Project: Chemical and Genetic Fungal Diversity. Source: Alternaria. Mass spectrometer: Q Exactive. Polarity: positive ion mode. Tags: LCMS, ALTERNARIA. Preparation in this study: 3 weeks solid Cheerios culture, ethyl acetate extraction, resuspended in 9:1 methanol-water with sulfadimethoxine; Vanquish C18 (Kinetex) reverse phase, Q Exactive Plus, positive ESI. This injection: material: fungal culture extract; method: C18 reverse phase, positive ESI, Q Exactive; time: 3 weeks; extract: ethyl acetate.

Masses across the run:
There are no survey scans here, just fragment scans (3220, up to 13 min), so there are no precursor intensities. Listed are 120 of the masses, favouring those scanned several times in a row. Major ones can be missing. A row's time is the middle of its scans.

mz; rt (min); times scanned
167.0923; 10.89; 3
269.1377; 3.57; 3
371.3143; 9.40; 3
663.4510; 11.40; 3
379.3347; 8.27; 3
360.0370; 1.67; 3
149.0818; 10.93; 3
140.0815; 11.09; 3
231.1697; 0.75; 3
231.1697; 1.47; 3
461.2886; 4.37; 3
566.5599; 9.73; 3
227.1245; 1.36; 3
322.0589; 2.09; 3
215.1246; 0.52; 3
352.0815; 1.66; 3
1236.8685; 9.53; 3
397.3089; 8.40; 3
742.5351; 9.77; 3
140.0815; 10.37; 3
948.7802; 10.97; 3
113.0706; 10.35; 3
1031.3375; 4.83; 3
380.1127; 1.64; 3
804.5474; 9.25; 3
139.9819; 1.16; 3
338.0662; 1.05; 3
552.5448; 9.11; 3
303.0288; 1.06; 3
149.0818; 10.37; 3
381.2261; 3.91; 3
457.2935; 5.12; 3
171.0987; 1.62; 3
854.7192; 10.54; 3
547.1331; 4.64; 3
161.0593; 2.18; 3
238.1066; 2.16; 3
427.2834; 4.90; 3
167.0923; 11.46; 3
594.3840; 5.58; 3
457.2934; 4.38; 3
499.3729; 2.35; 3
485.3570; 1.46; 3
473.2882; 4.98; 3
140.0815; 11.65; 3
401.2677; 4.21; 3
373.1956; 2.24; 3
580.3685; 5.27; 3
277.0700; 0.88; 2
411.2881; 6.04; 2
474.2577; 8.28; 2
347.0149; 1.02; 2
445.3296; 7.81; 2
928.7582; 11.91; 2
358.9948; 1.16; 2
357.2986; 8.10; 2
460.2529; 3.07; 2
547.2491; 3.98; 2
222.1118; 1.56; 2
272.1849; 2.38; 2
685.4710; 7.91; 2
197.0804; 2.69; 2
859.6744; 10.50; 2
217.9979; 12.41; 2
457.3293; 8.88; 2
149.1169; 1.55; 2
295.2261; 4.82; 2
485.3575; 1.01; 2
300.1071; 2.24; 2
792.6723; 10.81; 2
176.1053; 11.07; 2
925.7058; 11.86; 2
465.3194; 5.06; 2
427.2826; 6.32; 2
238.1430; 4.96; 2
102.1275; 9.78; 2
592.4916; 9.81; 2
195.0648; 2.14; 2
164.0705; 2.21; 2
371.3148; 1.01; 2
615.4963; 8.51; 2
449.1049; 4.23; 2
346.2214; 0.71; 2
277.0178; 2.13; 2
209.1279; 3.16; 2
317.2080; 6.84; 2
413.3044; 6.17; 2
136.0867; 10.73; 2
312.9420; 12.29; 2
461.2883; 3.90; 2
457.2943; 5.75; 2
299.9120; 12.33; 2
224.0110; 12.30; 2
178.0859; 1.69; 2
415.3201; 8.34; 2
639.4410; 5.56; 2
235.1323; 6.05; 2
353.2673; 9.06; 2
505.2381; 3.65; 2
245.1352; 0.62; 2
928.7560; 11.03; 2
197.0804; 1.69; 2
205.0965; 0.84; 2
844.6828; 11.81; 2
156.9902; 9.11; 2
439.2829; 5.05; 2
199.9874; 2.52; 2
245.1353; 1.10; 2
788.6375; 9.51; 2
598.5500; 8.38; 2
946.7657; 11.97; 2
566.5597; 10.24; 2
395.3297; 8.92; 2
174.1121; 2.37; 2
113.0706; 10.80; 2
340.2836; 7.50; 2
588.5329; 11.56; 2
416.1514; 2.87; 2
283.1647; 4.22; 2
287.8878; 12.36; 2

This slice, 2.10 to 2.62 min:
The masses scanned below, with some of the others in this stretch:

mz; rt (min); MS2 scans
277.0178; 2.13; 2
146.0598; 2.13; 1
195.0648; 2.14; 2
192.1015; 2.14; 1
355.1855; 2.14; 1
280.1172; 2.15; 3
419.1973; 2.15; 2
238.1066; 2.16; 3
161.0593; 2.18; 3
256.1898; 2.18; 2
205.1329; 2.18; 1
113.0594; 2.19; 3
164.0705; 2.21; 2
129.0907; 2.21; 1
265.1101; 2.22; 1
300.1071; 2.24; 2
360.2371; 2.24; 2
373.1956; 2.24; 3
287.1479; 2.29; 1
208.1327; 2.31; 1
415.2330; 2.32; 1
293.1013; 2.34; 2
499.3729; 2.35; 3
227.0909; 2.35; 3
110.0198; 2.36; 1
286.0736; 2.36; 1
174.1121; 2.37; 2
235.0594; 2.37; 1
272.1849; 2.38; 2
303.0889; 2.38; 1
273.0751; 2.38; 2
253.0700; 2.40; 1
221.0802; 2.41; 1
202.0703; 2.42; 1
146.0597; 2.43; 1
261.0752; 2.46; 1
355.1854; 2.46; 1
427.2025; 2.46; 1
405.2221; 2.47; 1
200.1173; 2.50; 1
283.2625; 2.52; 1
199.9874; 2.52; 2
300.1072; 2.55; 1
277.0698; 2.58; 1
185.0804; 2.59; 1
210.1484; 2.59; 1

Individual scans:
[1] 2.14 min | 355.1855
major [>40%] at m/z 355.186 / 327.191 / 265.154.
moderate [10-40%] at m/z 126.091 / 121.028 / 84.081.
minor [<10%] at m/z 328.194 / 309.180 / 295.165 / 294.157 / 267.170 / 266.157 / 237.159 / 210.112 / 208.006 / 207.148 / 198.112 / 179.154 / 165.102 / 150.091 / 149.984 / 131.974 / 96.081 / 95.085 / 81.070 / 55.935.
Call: Composition C17H27N2O6+; not identified further. Confidence 0.99.
Fragment ions:
  84.081: C5H10N+
  96.081: C6H10N+
  121.028: C7H5O2+
  126.091: C7H12NO+
  179.154: C11H19N2+
  210.112: C11H16NO3+
  237.159: C13H21N2O2+
  265.154: C14H21N2O3+ (C3H6O3 lost)
  295.165: C15H23N2O4+ (C2H4O2 lost)
  327.191: C16H27N2O5+ (CO lost)
  355.186: C17H27N2O6+ (precursor)

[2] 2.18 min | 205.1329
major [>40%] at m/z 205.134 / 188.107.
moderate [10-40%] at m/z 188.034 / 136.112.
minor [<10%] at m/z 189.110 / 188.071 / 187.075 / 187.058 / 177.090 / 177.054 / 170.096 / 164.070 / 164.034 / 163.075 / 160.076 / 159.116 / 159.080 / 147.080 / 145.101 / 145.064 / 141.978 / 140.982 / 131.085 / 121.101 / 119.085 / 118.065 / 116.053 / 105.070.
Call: Ion formula probably C12H17N2O+. Confidence 0.79.
Fragment ions:
  136.112: C9H14N+ (C3H3NO lost)
  145.101: C11H13+ (CH4N2O lost)
  170.096: C12H12N+ (H2O + NH3 lost)
  188.107: C12H14NO+ (NH3 lost)
  205.134: C12H17N2O+ (precursor)

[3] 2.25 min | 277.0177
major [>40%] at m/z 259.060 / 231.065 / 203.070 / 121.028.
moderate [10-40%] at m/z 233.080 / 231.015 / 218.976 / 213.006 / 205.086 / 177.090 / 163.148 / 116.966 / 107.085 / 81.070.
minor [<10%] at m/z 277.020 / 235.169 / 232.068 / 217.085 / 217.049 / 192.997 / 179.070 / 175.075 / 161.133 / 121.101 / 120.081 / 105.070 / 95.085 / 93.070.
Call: Not annotated.

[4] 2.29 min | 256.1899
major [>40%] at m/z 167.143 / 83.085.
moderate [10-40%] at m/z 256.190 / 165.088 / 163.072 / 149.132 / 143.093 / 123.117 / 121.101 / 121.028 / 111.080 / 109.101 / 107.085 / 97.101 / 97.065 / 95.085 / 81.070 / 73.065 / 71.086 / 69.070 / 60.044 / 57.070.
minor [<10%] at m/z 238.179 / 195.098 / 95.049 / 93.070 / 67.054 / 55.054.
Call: Composition C14H26NO3+; not identified further. Confidence 1.00.
Fragment ions:
  55.054: C4H7+
  57.070: C4H9+
  60.044: C2H6NO+
  67.054: C5H7+
  69.070: C5H9+
  71.086: C5H11+
  73.065: C4H9O+
  81.070: C6H9+
  83.085: C6H11+
  93.070: C7H9+
  95.049: C6H7O+
  95.085: C7H11+
  97.065: C6H9O+
  97.101: C7H13+
  107.085: C8H11+
  109.101: C8H13+
  111.080: C7H11O+
  121.028: C7H5O2+
  123.117: C9H15+
  149.132: C11H17+
  167.143: C11H19O+ (C3H7NO2 lost)
  238.179: C14H24NO2+ (H2O lost)
  256.190: C14H26NO3+ (precursor)

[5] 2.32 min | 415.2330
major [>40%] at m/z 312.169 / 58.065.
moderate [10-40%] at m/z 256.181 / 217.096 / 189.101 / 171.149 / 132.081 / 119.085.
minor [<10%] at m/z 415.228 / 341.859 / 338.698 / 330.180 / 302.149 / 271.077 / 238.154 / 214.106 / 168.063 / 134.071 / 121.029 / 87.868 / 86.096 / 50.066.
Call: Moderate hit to Tentoxin, CC(C)CC1NC(=O)C(C)N(C)C(=O)CNC(=O)C(=Cc2ccccc2)N(C)C1=O; C22H30N4O4 as [M+H]+. The formula is firmer than the structure.
Fragment ions:
  58.065: C3H8N+
  86.096: C5H12N+
  132.081: C9H10N+
  171.149: C9H19N2O+
  217.096: C12H13N2O2+
  238.154: C12H20N3O2+
  256.181: C16H22N3+
  302.149: C16H20N3O3+
  312.169: C18H22N3O2+
  330.180: C18H24N3O3+ (C4H7NO lost)
  415.228: C22H31N4O4+ (precursor)

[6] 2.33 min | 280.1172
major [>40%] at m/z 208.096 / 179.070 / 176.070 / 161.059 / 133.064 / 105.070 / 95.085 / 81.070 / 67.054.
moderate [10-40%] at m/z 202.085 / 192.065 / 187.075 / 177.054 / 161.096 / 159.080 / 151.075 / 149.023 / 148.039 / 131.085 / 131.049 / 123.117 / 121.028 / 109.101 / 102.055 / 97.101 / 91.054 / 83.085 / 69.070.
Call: Ion formula probably C14H18NO5+. Confidence 0.64.
Fragment ions:
  67.054: C5H7+
  69.070: C5H9+
  81.070: C6H9+
  83.085: C6H11+
  91.054: C7H7+
  95.085: C7H11+
  97.101: C7H13+
  102.055: C4H8NO2+
  105.070: C8H9+
  109.101: C8H13+
  121.028: C7H5O2+
  123.117: C9H15+
  131.049: C9H7O+
  131.085: C10H11+
  133.064: C9H9O+
  148.039: C8H6NO2+
  149.023: C8H5O3+
  151.075: C9H11O2+
  159.080: C11H11O+
  161.059: C10H9O2+
  161.096: C11H13O+
  176.070: C10H10NO2+
  177.054: C10H9O3+
  179.070: C10H11O3+
  187.075: C12H11O2+ (C2H7NO3 lost)
  192.065: C10H10NO3+ (C4H8O2 lost)
  202.085: C12H12NO2+ (C2H6O3 lost)
  208.096: C11H14NO3+ (C3H4O2 lost)
Possible structures for C14H17NO5 [M+H]+ (probability):
  21% C=C1C(O)C2(C(=O)N1OC)C(=CCC)C=CC(=O)C2O
  79% something else

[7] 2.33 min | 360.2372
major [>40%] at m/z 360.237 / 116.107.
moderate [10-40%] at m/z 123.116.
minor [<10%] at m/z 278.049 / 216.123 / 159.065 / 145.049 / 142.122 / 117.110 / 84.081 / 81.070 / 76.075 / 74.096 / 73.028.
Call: Composition C18H34NO6+; not identified further. Confidence 0.97.
Fragment ions:
  76.075: C3H10NO+
  81.070: C6H9+
  84.081: C5H10N+
  116.107: C6H14NO+
  123.116: C9H15+
  145.049: C6H9O4+
  216.123: C10H18NO4+
  360.237: C18H34NO6+ (precursor)

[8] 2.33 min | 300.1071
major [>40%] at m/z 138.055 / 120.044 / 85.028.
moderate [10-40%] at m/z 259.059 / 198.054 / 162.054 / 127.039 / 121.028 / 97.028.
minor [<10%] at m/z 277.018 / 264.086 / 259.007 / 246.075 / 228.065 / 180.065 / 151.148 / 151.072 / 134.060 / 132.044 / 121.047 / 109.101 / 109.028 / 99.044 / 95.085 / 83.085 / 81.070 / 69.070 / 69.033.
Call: Composition C13H18NO7+; not identified further. Confidence 1.00.
Fragment ions:
  69.033: C4H5O+
  69.070: C5H9+
  81.070: C6H9+
  83.085: C6H11+
  85.028: C4H5O2+
  95.085: C7H11+
  97.028: C5H5O2+
  99.044: C5H7O2+
  109.028: C6H5O2+
  109.101: C8H13+
  120.044: C7H6NO+
  121.028: C7H5O2+
  127.039: C6H7O3+
  132.044: C8H6NO+
  134.060: C8H8NO+
  138.055: C7H8NO2+
  162.054: C9H8NO2+
  180.065: C9H10NO3+
  198.054: C12H8NO2+
  228.065: C13H10NO3+
  246.075: C13H12NO4+ (3 H2O lost)
  264.086: C13H14NO5+ (2 H2O lost)

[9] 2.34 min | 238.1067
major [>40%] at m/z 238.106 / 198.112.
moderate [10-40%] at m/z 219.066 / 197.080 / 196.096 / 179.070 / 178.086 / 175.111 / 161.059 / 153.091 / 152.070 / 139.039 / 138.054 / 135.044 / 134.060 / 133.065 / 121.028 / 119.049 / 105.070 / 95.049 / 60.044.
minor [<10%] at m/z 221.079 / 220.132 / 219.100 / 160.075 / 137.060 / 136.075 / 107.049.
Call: Composition C12H16NO4+; not identified further. Confidence 0.99.
Fragment ions:
  60.044: C2H6NO+
  95.049: C6H7O+
  105.070: C8H9+
  107.049: C7H7O+
  119.049: C8H7O+
  121.028: C7H5O2+
  133.065: C9H9O+
  134.060: C8H8NO+
  135.044: C8H7O2+
  136.075: C8H10NO+
  137.060: C8H9O2+
  138.054: C7H8NO2+
  139.039: C7H7O3+ (C5H9NO lost)
  152.070: C8H10NO2+ (C4H6O2 lost)
  153.091: C9H13O2+ (C3H3NO2 lost)
  160.075: C10H10NO+ (C2H6O3 lost)
  161.059: C10H9O2+ (C2H7NO2 lost)
  178.086: C10H12NO2+ (C2H4O2 lost)
  179.070: C10H11O3+ (C2H5NO lost)
  196.096: C10H14NO3+ (C2H2O lost)
  197.080: C10H13O4+ (C2H3N lost)
  238.106: C12H16NO4+ (precursor)

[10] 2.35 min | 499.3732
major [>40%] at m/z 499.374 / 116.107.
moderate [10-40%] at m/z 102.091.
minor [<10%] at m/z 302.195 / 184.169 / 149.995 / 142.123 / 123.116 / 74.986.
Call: Likely formula C27H50N2O6 ([M+H]+, ion C27H51N2O6+). Confidence 0.95.
Fragment ions:
  102.091: C5H12NO+
  116.107: C6H14NO+
  123.116: C9H15+
  142.123: C8H16NO+
  184.169: C11H22NO+
  302.195: C15H28NO5+
  499.374: C27H51N2O6+ (precursor)

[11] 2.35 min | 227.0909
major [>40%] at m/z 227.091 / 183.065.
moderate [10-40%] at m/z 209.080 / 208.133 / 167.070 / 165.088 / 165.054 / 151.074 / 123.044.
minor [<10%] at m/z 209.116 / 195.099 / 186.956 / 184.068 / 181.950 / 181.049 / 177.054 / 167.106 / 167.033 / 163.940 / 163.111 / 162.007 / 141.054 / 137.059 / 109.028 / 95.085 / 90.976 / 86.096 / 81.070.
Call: Likely formula C11H14O5 ([M+H]+, ion C11H15O5+). Confidence 0.95.
Fragment ions:
  123.044: C7H7O2+
  137.059: C8H9O2+ (C3H6O3 lost)
  141.054: C7H9O3+ (C4H6O2 lost)
  165.054: C9H9O3+ (C2H6O2 lost)
  167.033: C8H7O4+ (C3H8O lost)
  167.070: C9H11O3+ (C2H4O2 lost)
  177.054: C10H9O3+
  183.065: C9H11O4+ (C2H4O lost)
  209.080: C11H13O4+ (H2O lost)
  227.091: C11H15O5+ (precursor)
Possible structures for C11H14O5 [M+H]+ (probability):
  10% pyrenocine B, COc1cc(=O)oc(C)c1C(=O)CC(C)O
  5% Isochlamydosporol, COc1cc(=O)oc2c1C(O)OC(C)C2C
  4% Cc1c(O)c2c(oc1=O)C(C)(O)C(C)OC2
  3% 1-(3-acetyl-5-methoxyfuran-2-yl)-3-hydroxybutan-1-one, COc1cc(C(C)=O)c(C(=O)CC(C)O)o1
  78% something else

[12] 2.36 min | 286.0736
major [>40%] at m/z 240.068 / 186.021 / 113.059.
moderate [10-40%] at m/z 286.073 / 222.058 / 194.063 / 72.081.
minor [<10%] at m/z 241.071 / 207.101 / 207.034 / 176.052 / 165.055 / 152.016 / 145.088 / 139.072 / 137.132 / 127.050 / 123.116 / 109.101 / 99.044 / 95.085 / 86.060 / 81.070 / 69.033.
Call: Likely formula C12H15NO5S ([M+H]+, ion C12H16NO5S+). Confidence 0.84.
Fragment ions:
  69.033: C4H5O+
  72.081: C4H10N+
  81.070: C6H9+
  95.085: C7H11+
  113.059: C6H9O2+
  123.116: C9H15+
  186.021: C7H8NO3S+
  194.063: C10H12NOS+ (C2H4O4 lost)
  222.058: C11H12NO2S+ (CH2O2 + H2O lost)
  240.068: C11H14NO3S+ (CH2O2 lost)
  286.073: C12H16NO5S+ (precursor)

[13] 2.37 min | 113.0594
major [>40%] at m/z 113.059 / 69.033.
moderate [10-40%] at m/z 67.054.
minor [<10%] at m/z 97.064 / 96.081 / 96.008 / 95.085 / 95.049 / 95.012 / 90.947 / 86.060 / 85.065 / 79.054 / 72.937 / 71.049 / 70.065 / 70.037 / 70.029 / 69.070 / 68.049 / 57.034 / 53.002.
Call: Composition C6H9O2+; not identified further. Confidence 1.00.
Fragment ions:
  67.054: C5H7+ (CH2O2 lost)
  69.033: C4H5O+ (C2H4O lost)
  69.070: C5H9+ (CO2 lost)
  71.049: C4H7O+ (C2H2O lost)
  95.049: C6H7O+ (H2O lost)
  113.059: C6H9O2+ (precursor)
Possible structures for C6H10O3 [M+H-H2O]+ (probability):
  14% (Hydroxyethyl)methacrylate, C=C(C)C(=O)OCCO
  86% something else

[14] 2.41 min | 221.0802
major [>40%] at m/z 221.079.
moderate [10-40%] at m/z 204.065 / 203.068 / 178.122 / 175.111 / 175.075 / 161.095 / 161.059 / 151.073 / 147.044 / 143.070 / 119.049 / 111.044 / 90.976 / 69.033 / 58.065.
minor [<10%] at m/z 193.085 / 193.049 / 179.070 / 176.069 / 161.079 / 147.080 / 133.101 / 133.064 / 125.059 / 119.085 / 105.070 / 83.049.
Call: Composition C12H13O4+; not identified further. Confidence 0.99.
Fragment ions:
  69.033: C4H5O+
  83.049: C5H7O+
  105.070: C8H9+
  111.044: C6H7O2+
  119.049: C8H7O+
  119.085: C9H11+
  125.059: C7H9O2+ (C5H4O2 lost)
  133.064: C9H9O+ (C3H4O3 lost)
  133.101: C10H13+ (C2O4 lost)
  147.044: C9H7O2+ (C3H6O2 lost)
  147.080: C10H11O+ (C2H2O3 lost)
  161.059: C10H9O2+ (C2H4O2 lost)
  175.075: C11H11O2+ (CH2O2 lost)
  179.070: C10H11O3+ (C2H2O lost)
  193.049: C10H9O4+ (C2H4 lost)
  193.085: C11H13O3+ (CO lost)
  221.079: C12H13O4+ (precursor)

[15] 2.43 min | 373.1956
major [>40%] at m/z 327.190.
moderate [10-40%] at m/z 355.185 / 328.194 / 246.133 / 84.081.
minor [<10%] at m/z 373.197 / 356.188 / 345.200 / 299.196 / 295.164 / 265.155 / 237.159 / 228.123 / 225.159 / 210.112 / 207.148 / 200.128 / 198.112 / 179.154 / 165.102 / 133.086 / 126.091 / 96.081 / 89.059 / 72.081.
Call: Likely formula C17H28N2O7 ([M+H]+, ion C17H29N2O7+). Confidence 0.94.
Fragment ions:
  84.081: C5H10N+
  89.059: C4H9O2+
  96.081: C6H10N+
  126.091: C7H12NO+
  179.154: C11H19N2+
  210.112: C11H16NO3+
  228.123: C11H18NO4+
  246.133: C11H20NO5+
  327.190: C16H27N2O5+ (CH2O2 lost)
  355.185: C17H27N2O6+ (H2O lost)
  373.197: C17H29N2O7+ (precursor)

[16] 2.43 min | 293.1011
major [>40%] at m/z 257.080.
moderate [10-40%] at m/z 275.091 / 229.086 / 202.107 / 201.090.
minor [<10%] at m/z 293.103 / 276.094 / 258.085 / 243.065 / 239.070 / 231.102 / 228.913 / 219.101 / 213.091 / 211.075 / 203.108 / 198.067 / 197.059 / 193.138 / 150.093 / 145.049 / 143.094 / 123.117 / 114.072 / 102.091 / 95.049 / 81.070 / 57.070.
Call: Formula C15H16O6, ion [M+H]+. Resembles Altenuene (OC1CC2(C)OC(=O)c3c(O)cc(OC)cc3C2=CC1O) but not peak for peak; possibly an isomer. Belongs to Benzopyrans.
Fragment ions:
  197.059: C13H9O2+
  201.090: C13H13O2+ (C2H4O4 lost)
  211.075: C14H11O2+
  213.091: C14H13O2+ (CH4O4 lost)
  229.086: C14H13O3+ (CH2O2 + H2O lost)
  231.102: C14H15O3+ (CH2O3 lost)
  239.070: C15H11O3+ (3 H2O lost)
  257.080: C15H13O4+ (2 H2O lost)
  275.091: C15H15O5+ (H2O lost)
  293.103: C15H17O6+ (precursor)

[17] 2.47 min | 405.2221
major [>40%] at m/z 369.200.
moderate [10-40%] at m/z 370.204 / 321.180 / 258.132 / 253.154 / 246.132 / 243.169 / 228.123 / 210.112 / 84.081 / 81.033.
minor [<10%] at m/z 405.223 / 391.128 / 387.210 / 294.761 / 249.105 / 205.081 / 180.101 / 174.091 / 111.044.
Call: Likely formula C18H32N2O8 ([M+H]+, ion C18H33N2O8+). Confidence 0.86. Likely class: Carboxylic acids and derivatives.
Fragment ions:
  81.033: C5H5O+
  84.081: C5H10N+
  210.112: C11H16NO3+
  228.123: C11H18NO4+
  243.169: C12H23N2O3+
  246.132: C11H20NO5+
  253.154: C13H21N2O3+
  258.132: C12H20NO5+
  321.180: C17H25N2O4+
  369.200: C18H29N2O6+ (2 H2O lost)
  405.223: C18H33N2O8+ (precursor)

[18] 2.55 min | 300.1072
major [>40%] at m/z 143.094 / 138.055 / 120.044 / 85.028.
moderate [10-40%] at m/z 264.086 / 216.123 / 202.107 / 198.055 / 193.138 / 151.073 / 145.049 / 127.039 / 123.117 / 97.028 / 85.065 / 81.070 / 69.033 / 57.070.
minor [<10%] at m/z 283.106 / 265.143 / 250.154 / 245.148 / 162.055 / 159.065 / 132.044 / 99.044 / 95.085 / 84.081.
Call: Likely formula C13H17NO7 ([M+H]+, ion C13H18NO7+). Confidence 0.99.
Fragment ions:
  57.070: C4H9+
  69.033: C4H5O+
  81.070: C6H9+
  84.081: C5H10N+
  85.028: C4H5O2+
  85.065: C5H9O+
  95.085: C7H11+
  97.028: C5H5O2+
  99.044: C5H7O2+
  120.044: C7H6NO+
  123.117: C9H15+
  127.039: C6H7O3+
  132.044: C8H6NO+
  138.055: C7H8NO2+
  145.049: C6H9O4+
  159.065: C7H11O4+
  162.055: C9H8NO2+
  198.055: C12H8NO2+
  202.107: C9H16NO4+ (C4H2O3 lost)
  216.123: C10H18NO4+ (C3O3 lost)
  264.086: C13H14NO5+ (2 H2O lost)
Possible structures for C13H17NO7 [M+H]+ (probability):
  38% O=C(O)c1ccccc1NC1OC(CO)C(O)C(O)C1O
  15% anthraniloyl-O-glucose, Nc1ccccc1C(=O)OC1OC(CO)C(O)C(O)C1O
  47% something else

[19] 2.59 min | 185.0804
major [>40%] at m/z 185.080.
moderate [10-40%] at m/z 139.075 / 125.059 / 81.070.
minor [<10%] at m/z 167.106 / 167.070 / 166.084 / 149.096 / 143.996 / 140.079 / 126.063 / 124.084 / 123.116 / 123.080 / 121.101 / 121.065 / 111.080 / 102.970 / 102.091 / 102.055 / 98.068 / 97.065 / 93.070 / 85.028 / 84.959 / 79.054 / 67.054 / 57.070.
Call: Likely formula C9H12O4 ([M+H]+, ion C9H13O4+). Confidence 0.95.
Fragment ions:
  57.070: C4H9+
  67.054: C5H7+
  79.054: C6H7+
  81.070: C6H9+
  85.028: C4H5O2+
  93.070: C7H9+ (C2H4O4 lost)
  97.065: C6H9O+ (C3H4O3 lost)
  111.080: C7H11O+ (C2H2O3 lost)
  121.065: C8H9O+ (CH2O2 + H2O lost)
  123.080: C8H11O+ (CH2O3 lost)
  125.059: C7H9O2+ (C2H4O2 lost)
  139.075: C8H11O2+ (CH2O2 lost)
  167.070: C9H11O3+ (H2O lost)
  185.080: C9H13O4+ (precursor)

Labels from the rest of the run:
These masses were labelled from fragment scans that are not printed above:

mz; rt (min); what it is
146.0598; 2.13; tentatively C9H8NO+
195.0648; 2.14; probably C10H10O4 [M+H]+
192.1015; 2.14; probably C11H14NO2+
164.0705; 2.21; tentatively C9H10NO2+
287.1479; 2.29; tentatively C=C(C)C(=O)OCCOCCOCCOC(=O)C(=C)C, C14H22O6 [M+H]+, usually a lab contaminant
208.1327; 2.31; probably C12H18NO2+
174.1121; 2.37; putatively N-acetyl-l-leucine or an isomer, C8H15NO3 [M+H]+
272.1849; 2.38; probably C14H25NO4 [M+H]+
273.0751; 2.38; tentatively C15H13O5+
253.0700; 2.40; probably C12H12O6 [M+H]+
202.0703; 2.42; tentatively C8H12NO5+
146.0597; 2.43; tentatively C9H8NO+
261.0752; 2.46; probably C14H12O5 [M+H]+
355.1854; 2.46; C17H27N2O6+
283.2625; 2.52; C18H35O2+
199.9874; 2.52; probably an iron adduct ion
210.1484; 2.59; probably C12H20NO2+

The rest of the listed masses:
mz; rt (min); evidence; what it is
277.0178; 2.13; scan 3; not assigned
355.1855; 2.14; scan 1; C17H27N2O6+
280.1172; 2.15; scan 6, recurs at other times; tentatively C14H18NO5+ (perhaps background, or a peak's tail)
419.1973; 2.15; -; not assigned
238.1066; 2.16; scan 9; C12H16NO4+
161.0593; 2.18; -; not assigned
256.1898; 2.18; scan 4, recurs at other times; C14H26NO3+ (perhaps background, or a peak's tail)
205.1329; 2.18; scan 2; tentatively C12H17N2O+
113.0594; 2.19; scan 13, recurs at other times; C6H9O2+ (perhaps background, or a peak's tail)
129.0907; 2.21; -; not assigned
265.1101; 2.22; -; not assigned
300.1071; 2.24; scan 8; C13H18NO7+
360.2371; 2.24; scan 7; C18H34NO6+
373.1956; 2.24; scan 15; probably C17H28N2O7 [M+H]+
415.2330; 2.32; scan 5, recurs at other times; tentatively Tentoxin or an isomer, C22H30N4O4 [M+H]+ (perhaps background, or a peak's tail)
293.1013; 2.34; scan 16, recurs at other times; tentatively Altenuene or an isomer, C15H16O6 [M+H]+ (perhaps background, or a peak's tail)
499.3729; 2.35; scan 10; probably C27H50N2O6 [M+H]+
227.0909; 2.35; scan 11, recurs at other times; probably C11H14O5 [M+H]+ (perhaps background, or a peak's tail)
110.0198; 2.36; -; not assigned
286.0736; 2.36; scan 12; probably C12H15NO5S [M+H]+
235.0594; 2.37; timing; probably [M+H-H2O]+ of the molecule that gives 253.0700 (C12H12O6)
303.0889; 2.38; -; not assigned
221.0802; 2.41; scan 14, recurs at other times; C12H13O4+ (perhaps background, or a peak's tail)
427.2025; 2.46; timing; probably [M+Na]+ of the molecule that gives 405.2221 (C18H32N2O8)
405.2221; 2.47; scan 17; probably C18H32N2O8 [M+H]+
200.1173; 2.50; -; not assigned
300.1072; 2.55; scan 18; probably C13H17NO7 [M+H]+
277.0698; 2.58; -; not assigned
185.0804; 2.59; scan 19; probably C9H12O4 [M+H]+

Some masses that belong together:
- At 2.40 min, 2 masses probably come from one molecule, C12H12O6: 253.0700 [M+H]+ and 235.0594 [M+H-H2O]+.
- At 2.47 min, 2 masses probably come from one molecule, C18H32N2O8: 405.2221 [M+H]+ and 427.2025 [M+Na]+.